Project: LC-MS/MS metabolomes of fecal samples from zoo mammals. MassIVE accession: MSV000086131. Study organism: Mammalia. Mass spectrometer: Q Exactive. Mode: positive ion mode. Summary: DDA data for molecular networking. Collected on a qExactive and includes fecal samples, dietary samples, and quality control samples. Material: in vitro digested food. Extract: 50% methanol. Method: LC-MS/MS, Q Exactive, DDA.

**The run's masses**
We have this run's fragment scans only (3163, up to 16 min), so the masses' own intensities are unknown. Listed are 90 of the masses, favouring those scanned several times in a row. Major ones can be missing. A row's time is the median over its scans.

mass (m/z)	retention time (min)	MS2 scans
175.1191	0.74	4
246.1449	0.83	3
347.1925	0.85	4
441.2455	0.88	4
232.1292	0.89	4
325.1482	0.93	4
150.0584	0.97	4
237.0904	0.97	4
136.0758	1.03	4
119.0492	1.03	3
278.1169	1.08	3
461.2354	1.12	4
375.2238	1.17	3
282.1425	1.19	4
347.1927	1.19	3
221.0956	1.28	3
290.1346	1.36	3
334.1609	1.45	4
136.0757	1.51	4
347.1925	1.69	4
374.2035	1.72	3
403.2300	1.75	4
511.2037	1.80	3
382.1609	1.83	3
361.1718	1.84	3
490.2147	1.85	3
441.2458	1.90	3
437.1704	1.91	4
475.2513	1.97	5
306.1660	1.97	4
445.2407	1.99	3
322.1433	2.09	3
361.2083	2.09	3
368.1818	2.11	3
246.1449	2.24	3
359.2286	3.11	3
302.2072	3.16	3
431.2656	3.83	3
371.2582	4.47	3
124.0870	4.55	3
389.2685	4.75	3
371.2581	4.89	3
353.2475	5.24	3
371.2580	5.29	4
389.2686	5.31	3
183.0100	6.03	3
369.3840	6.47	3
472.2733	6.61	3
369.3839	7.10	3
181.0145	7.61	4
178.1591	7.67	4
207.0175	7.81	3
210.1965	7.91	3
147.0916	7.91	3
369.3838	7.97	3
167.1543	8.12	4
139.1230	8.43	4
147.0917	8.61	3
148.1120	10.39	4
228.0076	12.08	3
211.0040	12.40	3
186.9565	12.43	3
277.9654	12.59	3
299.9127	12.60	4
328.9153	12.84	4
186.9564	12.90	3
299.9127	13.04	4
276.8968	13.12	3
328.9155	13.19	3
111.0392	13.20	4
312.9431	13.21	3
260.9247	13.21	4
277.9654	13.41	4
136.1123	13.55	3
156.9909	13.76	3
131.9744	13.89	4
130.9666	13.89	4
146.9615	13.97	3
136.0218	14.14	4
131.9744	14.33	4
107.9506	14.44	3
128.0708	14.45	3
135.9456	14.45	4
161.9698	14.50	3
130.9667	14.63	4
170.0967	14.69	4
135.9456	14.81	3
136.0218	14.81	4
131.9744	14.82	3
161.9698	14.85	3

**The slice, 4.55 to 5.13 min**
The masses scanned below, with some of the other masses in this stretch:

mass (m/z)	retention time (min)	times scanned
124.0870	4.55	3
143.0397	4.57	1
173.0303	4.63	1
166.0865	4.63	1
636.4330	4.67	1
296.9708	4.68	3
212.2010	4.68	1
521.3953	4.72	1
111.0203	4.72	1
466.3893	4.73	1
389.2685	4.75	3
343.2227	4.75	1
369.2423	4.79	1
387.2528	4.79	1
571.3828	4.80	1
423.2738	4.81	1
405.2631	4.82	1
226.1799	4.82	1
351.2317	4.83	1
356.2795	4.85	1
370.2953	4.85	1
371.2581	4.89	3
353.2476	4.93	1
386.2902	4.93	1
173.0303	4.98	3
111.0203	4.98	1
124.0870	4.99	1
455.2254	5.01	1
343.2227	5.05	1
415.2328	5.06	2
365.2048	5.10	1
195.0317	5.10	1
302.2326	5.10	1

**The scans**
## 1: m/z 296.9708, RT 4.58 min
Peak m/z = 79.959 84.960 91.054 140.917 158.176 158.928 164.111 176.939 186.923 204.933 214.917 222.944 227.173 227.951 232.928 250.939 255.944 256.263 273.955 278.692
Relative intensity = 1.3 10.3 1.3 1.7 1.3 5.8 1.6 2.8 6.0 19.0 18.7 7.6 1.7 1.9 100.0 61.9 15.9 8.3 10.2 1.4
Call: Likely inorganic or metal-containing ion.

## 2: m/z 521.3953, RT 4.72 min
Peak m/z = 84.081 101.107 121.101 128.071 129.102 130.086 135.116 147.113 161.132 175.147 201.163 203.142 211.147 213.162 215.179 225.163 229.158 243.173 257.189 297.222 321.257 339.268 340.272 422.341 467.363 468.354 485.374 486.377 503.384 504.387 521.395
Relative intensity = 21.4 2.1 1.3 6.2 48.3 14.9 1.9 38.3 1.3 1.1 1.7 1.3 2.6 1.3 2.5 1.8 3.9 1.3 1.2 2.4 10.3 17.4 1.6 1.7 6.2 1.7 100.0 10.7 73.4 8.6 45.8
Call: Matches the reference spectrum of Lys-DCA. Formula C30H52N2O5, ion [M+H]+, structure CC(CCC(=O)NC(CCCCN)C(=O)O)C1CCC2C3CCC4CC(O)CCC4(C)C3CC(O)C12C. The isomer Lys-CDCA (CC(CCC(=O)NC(CCCCN)C(=O)O)C1CCC2C3C(O)CC4CC(O)CCC4(C)C3CCC12C) fits about as well.
Assigned peaks: 521.395 C30H53N2O5+ precursor; 503.384 C30H51N2O4+ (H2O lost); 485.374 C30H49N2O3+ (2 H2O lost); 467.363 C30H47N2O2+ (3 H2O lost); 257.189 C18H25O+; 229.158 C16H21O+; 225.163 C17H21+; 215.179 C16H23+; 203.142 C14H19O+; 201.163 C15H21+; 161.132 C12H17+; 147.113 C6H15N2O2+; 135.116 C10H15+; 130.086 C6H12NO2+; 129.102 C6H13N2O+; 128.071 C6H10NO2+; 121.101 C9H13+; 84.081 C5H10N+

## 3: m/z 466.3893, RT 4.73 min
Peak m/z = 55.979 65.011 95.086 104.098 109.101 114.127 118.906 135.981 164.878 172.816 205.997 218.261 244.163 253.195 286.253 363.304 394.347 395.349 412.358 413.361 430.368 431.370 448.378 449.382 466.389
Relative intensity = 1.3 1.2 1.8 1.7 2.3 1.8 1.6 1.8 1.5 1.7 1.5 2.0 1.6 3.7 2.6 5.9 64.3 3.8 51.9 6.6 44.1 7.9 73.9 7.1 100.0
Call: Likely formula C28H51NO4 ([M+H]+, ion C28H52NO4+). Likely class: Steroids and steroid derivatives.
Assigned peaks: 466.389 C28H52NO4+ precursor; 448.378 C28H50NO3+ (H2O lost); 430.368 C28H48NO2+ (2 H2O lost); 412.358 C28H46NO+ (3 H2O lost); 394.347 C28H44N+; 363.304 C27H39+; 253.195 C19H25+

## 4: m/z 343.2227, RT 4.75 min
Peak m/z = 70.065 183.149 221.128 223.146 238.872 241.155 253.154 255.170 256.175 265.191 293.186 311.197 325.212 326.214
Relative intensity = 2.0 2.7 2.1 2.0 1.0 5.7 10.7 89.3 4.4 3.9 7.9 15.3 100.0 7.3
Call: Likely formula C17H30N2O5 ([M+H]+, ion C17H31N2O5+).
Assigned peaks: 325.212 C17H29N2O4+ (H2O lost); 311.197 C16H27N2O4+ (CH4O lost); 293.186 C16H25N2O3+; 255.170 C13H23N2O3+ (C4H8O2 lost); 253.154 C13H21N2O3+ (C4H10O2 lost); 241.155 C12H21N2O3+
Chance of each structure for C17H30N2O5 [M+H]+: CCCCC12CN3CC(C)(CN(C1)C3C(O)C(O)C(O)CO)C2=O 0.21; something else 0.79

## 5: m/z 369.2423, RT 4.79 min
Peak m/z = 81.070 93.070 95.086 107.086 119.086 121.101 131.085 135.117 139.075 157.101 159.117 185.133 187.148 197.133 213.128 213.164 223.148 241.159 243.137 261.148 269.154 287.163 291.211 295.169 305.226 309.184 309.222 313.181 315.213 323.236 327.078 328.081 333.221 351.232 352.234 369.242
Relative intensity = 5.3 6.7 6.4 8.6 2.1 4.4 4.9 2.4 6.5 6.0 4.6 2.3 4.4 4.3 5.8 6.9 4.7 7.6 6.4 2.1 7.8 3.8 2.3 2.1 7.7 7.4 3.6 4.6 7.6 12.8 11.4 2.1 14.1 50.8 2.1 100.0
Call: The ion is C24H33O3+. Likely class: Steroids and steroid derivatives.
Assigned peaks: 369.242 C24H33O3+ precursor; 351.232 C24H31O2+ (H2O lost); 333.221 C24H29O+ (2 H2O lost); 323.236 C23H31O+ (CH2O2 lost); 313.181 C20H25O3+ (C4H8 lost); 309.222 C22H29O+ (C2H4O2 lost); 309.184 C21H25O2+ (C3H8O lost); 305.226 C23H29+ (CH2O2 + H2O lost); 295.169 C20H23O2+ (C4H10O lost); 291.211 C22H27+ (C2H6O3 lost); 287.163 C18H23O3+ (C6H10 lost); 269.154 C18H21O2+; 261.148 C16H21O3+; 243.137 C16H19O2+; 241.159 C17H21O+; 223.148 C17H19+; 213.164 C16H21+; 213.128 C15H17O+; 197.133 C15H17+; 187.148 C14H19+; 185.133 C14H17+; 159.117 C12H15+; 157.101 C12H13+; 139.075 C8H11O2+; 135.117 C10H15+; 131.085 C10H11+; 121.101 C9H13+; 119.086 C9H11+; 107.086 C8H11+; 95.086 C7H11+; 93.070 C7H9+; 81.070 C6H9+

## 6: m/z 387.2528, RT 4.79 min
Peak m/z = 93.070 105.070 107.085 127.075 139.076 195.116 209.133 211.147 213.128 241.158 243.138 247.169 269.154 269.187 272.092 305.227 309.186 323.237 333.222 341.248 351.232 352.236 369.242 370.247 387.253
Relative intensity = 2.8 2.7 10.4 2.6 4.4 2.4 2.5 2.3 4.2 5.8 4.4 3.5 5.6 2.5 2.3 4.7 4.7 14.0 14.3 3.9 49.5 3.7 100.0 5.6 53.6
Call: Tentatively Bufalin, CC12CCC(O)CC1CCC1C2CCC2(C)C(c3ccc(=O)oc3)CCC12O or a related isomer (C24H34O4, [M+H]+).
Assigned peaks: 387.253 C24H35O4+ precursor; 369.242 C24H33O3+ (H2O lost); 351.232 C24H31O2+ (2 H2O lost); 333.222 C24H29O+ (3 H2O lost); 323.237 C23H31O+ (CH2O2 + H2O lost); 309.186 C21H25O2+; 305.227 C23H29+; 269.154 C18H21O2+; 243.138 C16H19O2+; 213.128 C15H17O+; 139.076 C8H11O2+; 107.085 C8H11+
Chance of each structure: Bufalin, CC12CCC(O)CC1CCC1C2CCC2(C)C(c3ccc(=O)oc3)CCC12O as [M+H]+ 0.37; 12alpha-hydroxy-3-oxochola-4,6-dien-24-oate, CC(CCC(=O)O)C1CCC2C3C=CC4=CC(=O)CCC4(C)C3CC(O)C12C as [M+H]+ 0.14; 3alpha,12alpha-Dihydroxy-6-oxo-5beta-chol-7-en-24-oic Acid, CC(CCC(=O)O)C1CCC2C3=CC(=O)C4CC(O)CCC4(C)C3CC(O)C21C as [M+H-H2O]+ 0.10; something else 0.39

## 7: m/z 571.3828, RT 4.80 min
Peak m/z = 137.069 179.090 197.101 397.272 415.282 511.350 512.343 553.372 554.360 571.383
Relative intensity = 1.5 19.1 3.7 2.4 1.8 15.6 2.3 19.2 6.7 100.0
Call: Likely formula C30H52N4O5 ([M+Na]+, ion C30H52N4NaO5+). Likely class: Steroids and steroid derivatives.
Assigned peaks: 571.383 C30H52N4NaO5+ precursor; 553.372 C30H50N4NaO4+ (H2O lost); 511.350 C29H48N2NaO4+ (CH4N2O lost); 415.282 C24H40NaO4+; 197.101 C6H14N4NaO2+; 179.090 C6H12N4NaO+; 137.069 C5H10N2NaO+
Chance of each structure for C30H52N4O5 [M+Na]+: Arg-DCA, CC(CCC(=O)NC(CCCNC(=N)N)C(=O)O)C1CCC2C3CCC4CC(O)CCC4(C)C3CC(O)C12C 0.17; Arg-UDCA, CC(CCC(=O)NC(CCCNC(=N)N)C(=O)O)C1CCC2C3C(O)CC4CC(O)CCC4(C)C3CCC12C 0.05; CC(CCC(=O)NC(CCCN=C(N)N)C(=O)O)C1CCC2C3C(O)CC4CCCCC4(C)C3CC(O)C12C (in silico) 0.03; something else 0.75

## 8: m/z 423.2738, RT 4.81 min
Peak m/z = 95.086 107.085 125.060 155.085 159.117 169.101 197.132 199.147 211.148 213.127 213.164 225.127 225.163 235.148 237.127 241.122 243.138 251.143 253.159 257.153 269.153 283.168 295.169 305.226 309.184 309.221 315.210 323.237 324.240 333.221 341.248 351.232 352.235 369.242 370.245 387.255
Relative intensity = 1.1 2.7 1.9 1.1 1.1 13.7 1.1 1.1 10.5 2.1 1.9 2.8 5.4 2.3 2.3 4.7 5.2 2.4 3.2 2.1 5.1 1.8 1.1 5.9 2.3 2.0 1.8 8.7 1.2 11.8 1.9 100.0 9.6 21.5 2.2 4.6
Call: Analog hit: 3alpha,6beta,7beta,12alpha-Tetrahydroxy-5beta-cholan-24-oic Acid | CC(CCC(=O)O)C1CCC2C3C(O)C(O)C4CC(O)CCC4(C)C3CC(O)C12C | [M+H]+ | delta -2.0157 | -H2. Formula C24H38O6, [M+H]+. The formula is firmer than the structure.
Assigned peaks: 369.242 C24H33O3+ (3 H2O lost); 351.232 C24H31O2+; 341.248 C23H33O2+; 333.221 C24H29O+; 323.237 C23H31O+; 309.184 C21H25O2+; 305.226 C23H29+; 225.163 C17H21+; 225.127 C16H17O+; 213.164 C16H21+; 211.148 C16H19+; 199.147 C15H19+; 197.132 C15H17+; 169.101 C13H13+; 159.117 C12H15+; 155.085 C12H11+; 107.085 C8H11+

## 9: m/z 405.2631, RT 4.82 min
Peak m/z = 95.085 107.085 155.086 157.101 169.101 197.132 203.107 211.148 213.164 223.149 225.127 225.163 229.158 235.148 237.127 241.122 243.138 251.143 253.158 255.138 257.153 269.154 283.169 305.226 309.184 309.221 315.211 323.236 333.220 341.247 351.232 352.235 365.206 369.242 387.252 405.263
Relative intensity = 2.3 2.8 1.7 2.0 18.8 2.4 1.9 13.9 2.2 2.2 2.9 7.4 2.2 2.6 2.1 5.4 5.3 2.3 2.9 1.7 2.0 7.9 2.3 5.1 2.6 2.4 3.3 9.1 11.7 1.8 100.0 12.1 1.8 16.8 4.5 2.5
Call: Elutes with scan 8, and together they fit one molecule, C24H38O6, as [M+H]+ there and [M+H-H2O]+ here. That would make the ion C24H37O5+.
Assigned peaks: 405.263 C24H37O5+ precursor; 387.252 C24H35O4+ (H2O lost); 369.242 C24H33O3+ (2 H2O lost); 351.232 C24H31O2+ (3 H2O lost); 333.220 C24H29O+; 323.236 C23H31O+; 305.226 C23H29+; 243.138 C16H19O2+; 225.163 C17H21+; 211.148 C16H19+; 169.101 C13H13+
Chance of each structure for C24H36O5 [M+H]+: 7beta-hydroxy-3,12-dioxo-5beta-cholan-24-oate, CC(CCC(=O)O)C1CCC2C3C(O)CC4CC(=O)CCC4(C)C3CC(=O)C12C 0.08; CC(CCC(=O)O)C1CC(=O)C2=C3CCC4CC(O)CCC4(C)C3CC(O)C21C 0.08; something else 0.84

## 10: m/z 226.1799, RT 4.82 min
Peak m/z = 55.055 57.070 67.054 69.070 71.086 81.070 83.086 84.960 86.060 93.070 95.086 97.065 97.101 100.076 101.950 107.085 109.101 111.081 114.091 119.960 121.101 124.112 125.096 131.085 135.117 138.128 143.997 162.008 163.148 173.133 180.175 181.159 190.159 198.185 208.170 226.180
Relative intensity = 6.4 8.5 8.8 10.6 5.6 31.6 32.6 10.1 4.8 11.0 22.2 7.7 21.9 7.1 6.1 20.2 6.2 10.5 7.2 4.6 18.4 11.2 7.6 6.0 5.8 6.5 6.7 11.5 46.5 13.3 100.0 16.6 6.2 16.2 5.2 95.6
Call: The ion is C13H24NO2+.
Assigned peaks: 226.180 C13H24NO2+ precursor; 208.170 C13H22NO+ (H2O lost); 198.185 C12H24NO+ (CO lost); 190.159 C13H20N+ (2 H2O lost); 181.159 C12H21O+ (CH3NO lost); 180.175 C12H22N+ (CH2O2 lost); 173.133 C13H17+ (2 H2O + NH3 lost); 163.148 C12H19+ (CH5NO2 lost); 138.128 C9H16N+ (C4H8O2 lost); 135.117 C10H15+ (C3H9NO2 lost); 131.085 C10H11+; 125.096 C8H13O+; 124.112 C8H14N+; 121.101 C9H13+; 114.091 C6H12NO+; 111.081 C7H11O+; 109.101 C8H13+; 107.085 C8H11+; 100.076 C5H10NO+; 97.101 C7H13+; 97.065 C6H9O+; 95.086 C7H11+; 93.070 C7H9+; 86.060 C4H8NO+; 83.086 C6H11+; 81.070 C6H9+; 71.086 C5H11+; 69.070 C5H9+; 67.054 C5H7+; 57.070 C4H9+; 55.055 C4H7+
Chance of each structure: 13-amino-13-oxotridecanoic acid, NC(=O)CCCCCCCCCCCC(=O)O as [M+H-H2O]+ (in silico) 0.09; azacyclotetradecane-2,14-dione, O=C1CCCCCCCCCCCC(=O)N1 as [M+H]+ 0.03; 12-(methylamino)-12-oxododecanoic acid, CNC(=O)CCCCCCCCCCC(=O)O as [M+H-H2O]+ 0.03; something else 0.85

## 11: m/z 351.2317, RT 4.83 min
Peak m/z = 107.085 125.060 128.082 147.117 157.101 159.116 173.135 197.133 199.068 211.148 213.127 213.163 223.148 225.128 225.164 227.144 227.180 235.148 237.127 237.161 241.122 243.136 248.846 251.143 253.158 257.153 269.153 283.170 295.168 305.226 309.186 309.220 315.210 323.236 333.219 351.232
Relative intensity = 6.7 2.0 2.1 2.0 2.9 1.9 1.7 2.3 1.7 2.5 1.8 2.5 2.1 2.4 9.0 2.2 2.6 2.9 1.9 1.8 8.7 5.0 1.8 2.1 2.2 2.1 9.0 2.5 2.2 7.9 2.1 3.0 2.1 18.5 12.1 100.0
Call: Elutes with scan 6, and together they fit one molecule, C24H34O4, as [M+H]+ there and [M+H-2H2O]+ here. So this ion is probably C24H31O2+.
Assigned peaks: 351.232 C24H31O2+ precursor; 323.236 C23H31O+ (CO lost); 315.210 C24H27+ (2 H2O lost); 309.220 C22H29O+ (C2H2O lost); 305.226 C23H29+ (CH2O2 lost); 295.168 C20H23O2+ (C4H8 lost); 283.170 C19H23O2+ (C5H8 lost); 269.153 C18H21O2+ (C6H10 lost); 257.153 C17H21O2+ (C7H10 lost); 253.158 C18H21O+ (C6H10O lost); 251.143 C18H19O+; 241.122 C16H17O2+; 237.127 C17H17O+; 235.148 C18H19+; 227.180 C17H23+; 227.144 C16H19O+; 225.164 C17H21+; 225.128 C16H17O+; 223.148 C17H19+; 213.163 C16H21+; 213.127 C15H17O+; 211.148 C16H19+; 197.133 C15H17+; 159.116 C12H15+; 157.101 C12H13+; 147.117 C11H15+; 125.060 C7H9O2+; 107.085 C8H11+

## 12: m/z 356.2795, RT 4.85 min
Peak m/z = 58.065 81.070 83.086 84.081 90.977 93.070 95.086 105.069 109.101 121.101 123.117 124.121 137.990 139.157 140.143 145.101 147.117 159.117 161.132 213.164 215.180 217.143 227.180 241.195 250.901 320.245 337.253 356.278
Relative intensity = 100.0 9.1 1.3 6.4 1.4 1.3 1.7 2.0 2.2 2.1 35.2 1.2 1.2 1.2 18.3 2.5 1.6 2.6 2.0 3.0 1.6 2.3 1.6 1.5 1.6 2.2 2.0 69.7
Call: Likely formula C20H37NO4 ([M+H]+, ion C20H38NO4+). Likely class: Fatty Acyls.
Assigned peaks: 356.278 C20H38NO4+ precursor; 140.143 C9H18N+; 123.117 C9H15+; 84.081 C5H10N+; 81.070 C6H9+; 58.065 C3H8N+
Chance of each structure for C20H37NO4 [M+H]+: COC(=O)CCCCCCCCC(=O)OC1CC(C)(C)NC(C)(C)C1 (in silico) 0.11; CCC(C)(CC(C)(C)C(=O)OC)C(=O)OC1CC(C)(C)NC(C)(C)C1 0.03; something else 0.86

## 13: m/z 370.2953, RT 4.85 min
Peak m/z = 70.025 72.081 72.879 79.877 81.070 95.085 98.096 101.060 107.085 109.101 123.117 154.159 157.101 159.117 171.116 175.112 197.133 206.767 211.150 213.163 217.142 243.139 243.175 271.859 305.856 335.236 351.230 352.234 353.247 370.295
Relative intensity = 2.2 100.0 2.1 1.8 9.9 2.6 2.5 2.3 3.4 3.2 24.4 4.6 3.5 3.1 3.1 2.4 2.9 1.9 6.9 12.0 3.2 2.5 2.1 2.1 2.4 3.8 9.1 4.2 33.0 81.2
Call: The ion is C21H40NO4+.
Assigned peaks: 370.295 C21H40NO4+ precursor; 154.159 C10H20N+; 123.117 C9H15+; 81.070 C6H9+; 72.081 C4H10N+

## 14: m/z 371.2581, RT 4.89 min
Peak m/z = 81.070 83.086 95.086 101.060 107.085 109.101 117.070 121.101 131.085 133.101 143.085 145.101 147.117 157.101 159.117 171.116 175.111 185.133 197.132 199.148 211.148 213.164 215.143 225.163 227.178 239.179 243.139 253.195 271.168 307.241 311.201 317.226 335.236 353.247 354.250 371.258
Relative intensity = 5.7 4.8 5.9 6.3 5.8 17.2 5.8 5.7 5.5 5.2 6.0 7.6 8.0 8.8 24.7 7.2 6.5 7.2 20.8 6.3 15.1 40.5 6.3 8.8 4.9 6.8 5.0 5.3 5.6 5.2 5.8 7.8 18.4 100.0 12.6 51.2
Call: The ion is C24H35O3+. Likely class: Steroids and steroid derivatives.
Assigned peaks: 371.258 C24H35O3+ precursor; 353.247 C24H33O2+ (H2O lost); 335.236 C24H31O+ (2 H2O lost); 317.226 C24H29+ (3 H2O lost); 311.201 C21H27O2+ (C3H8O lost); 307.241 C23H31+ (CH2O2 + H2O lost); 271.168 C18H23O2+; 253.195 C19H25+; 239.179 C18H23+; 225.163 C17H21+; 215.143 C15H19O+; 213.164 C16H21+; 211.148 C16H19+; 199.148 C15H19+; 197.132 C15H17+; 185.133 C14H17+; 175.111 C12H15O+; 171.116 C13H15+; 159.117 C12H15+; 157.101 C12H13+; 147.117 C11H15+; 145.101 C11H13+; 143.085 C11H11+; 133.101 C10H13+; 131.085 C10H11+; 121.101 C9H13+; 117.070 C9H9+; 109.101 C8H13+; 107.085 C8H11+; 101.060 C5H9O2+; 95.086 C7H11+; 83.086 C6H11+; 81.070 C6H9+

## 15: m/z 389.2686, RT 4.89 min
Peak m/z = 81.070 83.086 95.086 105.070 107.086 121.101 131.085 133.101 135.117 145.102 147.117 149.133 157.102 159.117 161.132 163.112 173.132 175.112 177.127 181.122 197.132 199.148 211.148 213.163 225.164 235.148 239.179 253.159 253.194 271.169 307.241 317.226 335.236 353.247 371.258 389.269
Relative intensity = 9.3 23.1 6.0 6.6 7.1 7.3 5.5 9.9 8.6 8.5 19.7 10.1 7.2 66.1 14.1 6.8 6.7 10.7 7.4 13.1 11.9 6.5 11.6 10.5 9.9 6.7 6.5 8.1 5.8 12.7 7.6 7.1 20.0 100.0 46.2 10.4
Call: The ion is C24H37O4+. Likely class: Steroids and steroid derivatives.
Assigned peaks: 389.269 C24H37O4+ precursor; 371.258 C24H35O3+ (H2O lost); 353.247 C24H33O2+ (2 H2O lost); 335.236 C24H31O+ (3 H2O lost); 317.226 C24H29+; 307.241 C23H31+; 271.169 C18H23O2+; 253.194 C19H25+; 239.179 C18H23+; 225.164 C17H21+; 213.163 C16H21+; 211.148 C16H19+; 199.148 C15H19+; 197.132 C15H17+; 181.122 C11H17O2+; 177.127 C12H17O+; 175.112 C12H15O+; 173.132 C13H17+; 163.112 C11H15O+; 161.132 C12H17+; 159.117 C12H15+; 157.102 C12H13+; 149.133 C11H17+; 147.117 C11H15+; 145.102 C11H13+; 135.117 C10H15+; 133.101 C10H13+; 131.085 C10H11+; 121.101 C9H13+; 107.086 C8H11+; 105.070 C8H9+; 95.086 C7H11+; 83.086 C6H11+; 81.070 C6H9+

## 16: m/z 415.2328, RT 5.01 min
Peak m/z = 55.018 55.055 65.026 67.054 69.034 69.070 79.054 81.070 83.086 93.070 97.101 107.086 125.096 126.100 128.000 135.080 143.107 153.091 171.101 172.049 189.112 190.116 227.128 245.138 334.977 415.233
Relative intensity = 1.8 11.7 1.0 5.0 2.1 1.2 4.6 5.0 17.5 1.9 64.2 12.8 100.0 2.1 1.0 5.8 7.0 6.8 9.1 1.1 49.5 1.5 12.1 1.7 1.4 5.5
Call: The ion is C21H35O8+.
Assigned peaks: 415.233 C21H35O8+ precursor; 227.128 C12H19O4+; 189.112 C9H17O4+; 171.101 C9H15O3+; 153.091 C9H13O2+; 143.107 C8H15O2+; 135.080 C9H11O+; 125.096 C8H13O+; 107.086 C8H11+; 97.101 C7H13+; 83.086 C6H11+; 81.070 C6H9+; 79.054 C6H7+; 67.054 C5H7+; 55.055 C4H7+

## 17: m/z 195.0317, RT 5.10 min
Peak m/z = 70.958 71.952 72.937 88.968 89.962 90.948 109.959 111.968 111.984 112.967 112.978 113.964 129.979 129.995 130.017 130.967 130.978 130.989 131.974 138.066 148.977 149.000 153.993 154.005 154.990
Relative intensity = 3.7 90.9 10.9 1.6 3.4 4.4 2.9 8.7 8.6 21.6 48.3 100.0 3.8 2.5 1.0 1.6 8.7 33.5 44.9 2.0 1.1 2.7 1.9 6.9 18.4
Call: Likely inorganic or metal-containing ion.

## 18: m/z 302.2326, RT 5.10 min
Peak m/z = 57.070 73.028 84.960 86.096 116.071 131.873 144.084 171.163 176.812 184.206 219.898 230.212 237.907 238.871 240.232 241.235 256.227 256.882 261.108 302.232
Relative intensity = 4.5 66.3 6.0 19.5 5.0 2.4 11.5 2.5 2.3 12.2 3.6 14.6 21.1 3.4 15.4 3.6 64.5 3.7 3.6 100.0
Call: Best ion formula, uncertain: C16H32NO4+.
Assigned peaks: 302.232 C16H32NO4+ precursor; 256.227 C15H30NO2+ (CH2O2 lost); 240.232 C15H30NO+ (CH2O3 lost); 230.212 C13H28NO2+ (C3H4O2 lost); 184.206 C12H26N+; 116.071 C5H10NO2+; 86.096 C5H12N+; 73.028 C3H5O2+; 57.070 C4H9+

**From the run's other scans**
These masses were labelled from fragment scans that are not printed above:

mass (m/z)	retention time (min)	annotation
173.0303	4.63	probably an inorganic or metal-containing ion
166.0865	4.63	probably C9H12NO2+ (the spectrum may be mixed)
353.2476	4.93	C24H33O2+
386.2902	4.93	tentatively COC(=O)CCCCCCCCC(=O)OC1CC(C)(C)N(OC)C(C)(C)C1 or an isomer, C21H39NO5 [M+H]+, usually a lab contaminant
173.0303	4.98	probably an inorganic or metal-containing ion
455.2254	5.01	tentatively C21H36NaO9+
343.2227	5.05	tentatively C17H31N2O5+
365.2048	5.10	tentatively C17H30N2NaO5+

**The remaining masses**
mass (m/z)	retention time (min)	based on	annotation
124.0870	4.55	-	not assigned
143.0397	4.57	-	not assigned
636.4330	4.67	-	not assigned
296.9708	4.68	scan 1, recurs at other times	probably an inorganic or metal-containing ion (perhaps background, or a peak's tail)
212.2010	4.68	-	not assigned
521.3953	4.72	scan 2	putatively Lys-DCA or an isomer, C30H52N2O5 [M+H]+
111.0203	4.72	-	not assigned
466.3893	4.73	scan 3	probably C28H51NO4 [M+H]+
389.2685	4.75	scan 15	C24H37O4+
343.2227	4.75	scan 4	probably C17H30N2O5 [M+H]+
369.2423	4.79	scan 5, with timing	probably [M+H-H2O]+ of the molecule that gives 387.2528 (tentatively Bufalin or an isomer)
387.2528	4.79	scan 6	tentatively Bufalin or an isomer, C24H34O4 [M+H]+
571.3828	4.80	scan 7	probably C30H52N4O5 [M+Na]+
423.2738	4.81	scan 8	probably C24H38O6 [M+H]+
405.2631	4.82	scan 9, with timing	probably [M+H-H2O]+ of the molecule that gives 423.2738 (C24H38O6)
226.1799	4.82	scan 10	C13H24NO2+
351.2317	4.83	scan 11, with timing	probably [M+H-2H2O]+ of the molecule that gives 387.2528 (tentatively Bufalin or an isomer)
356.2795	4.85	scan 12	probably C20H37NO4 [M+H]+
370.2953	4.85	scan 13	C21H40NO4+
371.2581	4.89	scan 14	C24H35O3+
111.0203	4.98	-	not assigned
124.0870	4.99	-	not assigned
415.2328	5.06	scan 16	C21H35O8+
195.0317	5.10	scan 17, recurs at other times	probably an inorganic or metal-containing ion (perhaps background, or a peak's tail)
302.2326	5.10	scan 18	tentatively C16H32NO4+

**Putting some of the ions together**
- At 4.79 min, 3 masses probably come from one molecule, tentatively Bufalin or an isomer (C24H34O4): 387.2528 [M+H]+, 369.2423 [M+H-H2O]+ and 351.2317 [M+H-2H2O]+.
- At 4.81 min, 2 masses probably come from one molecule, C24H38O6: 423.2738 [M+H]+ and 405.2631 [M+H-H2O]+.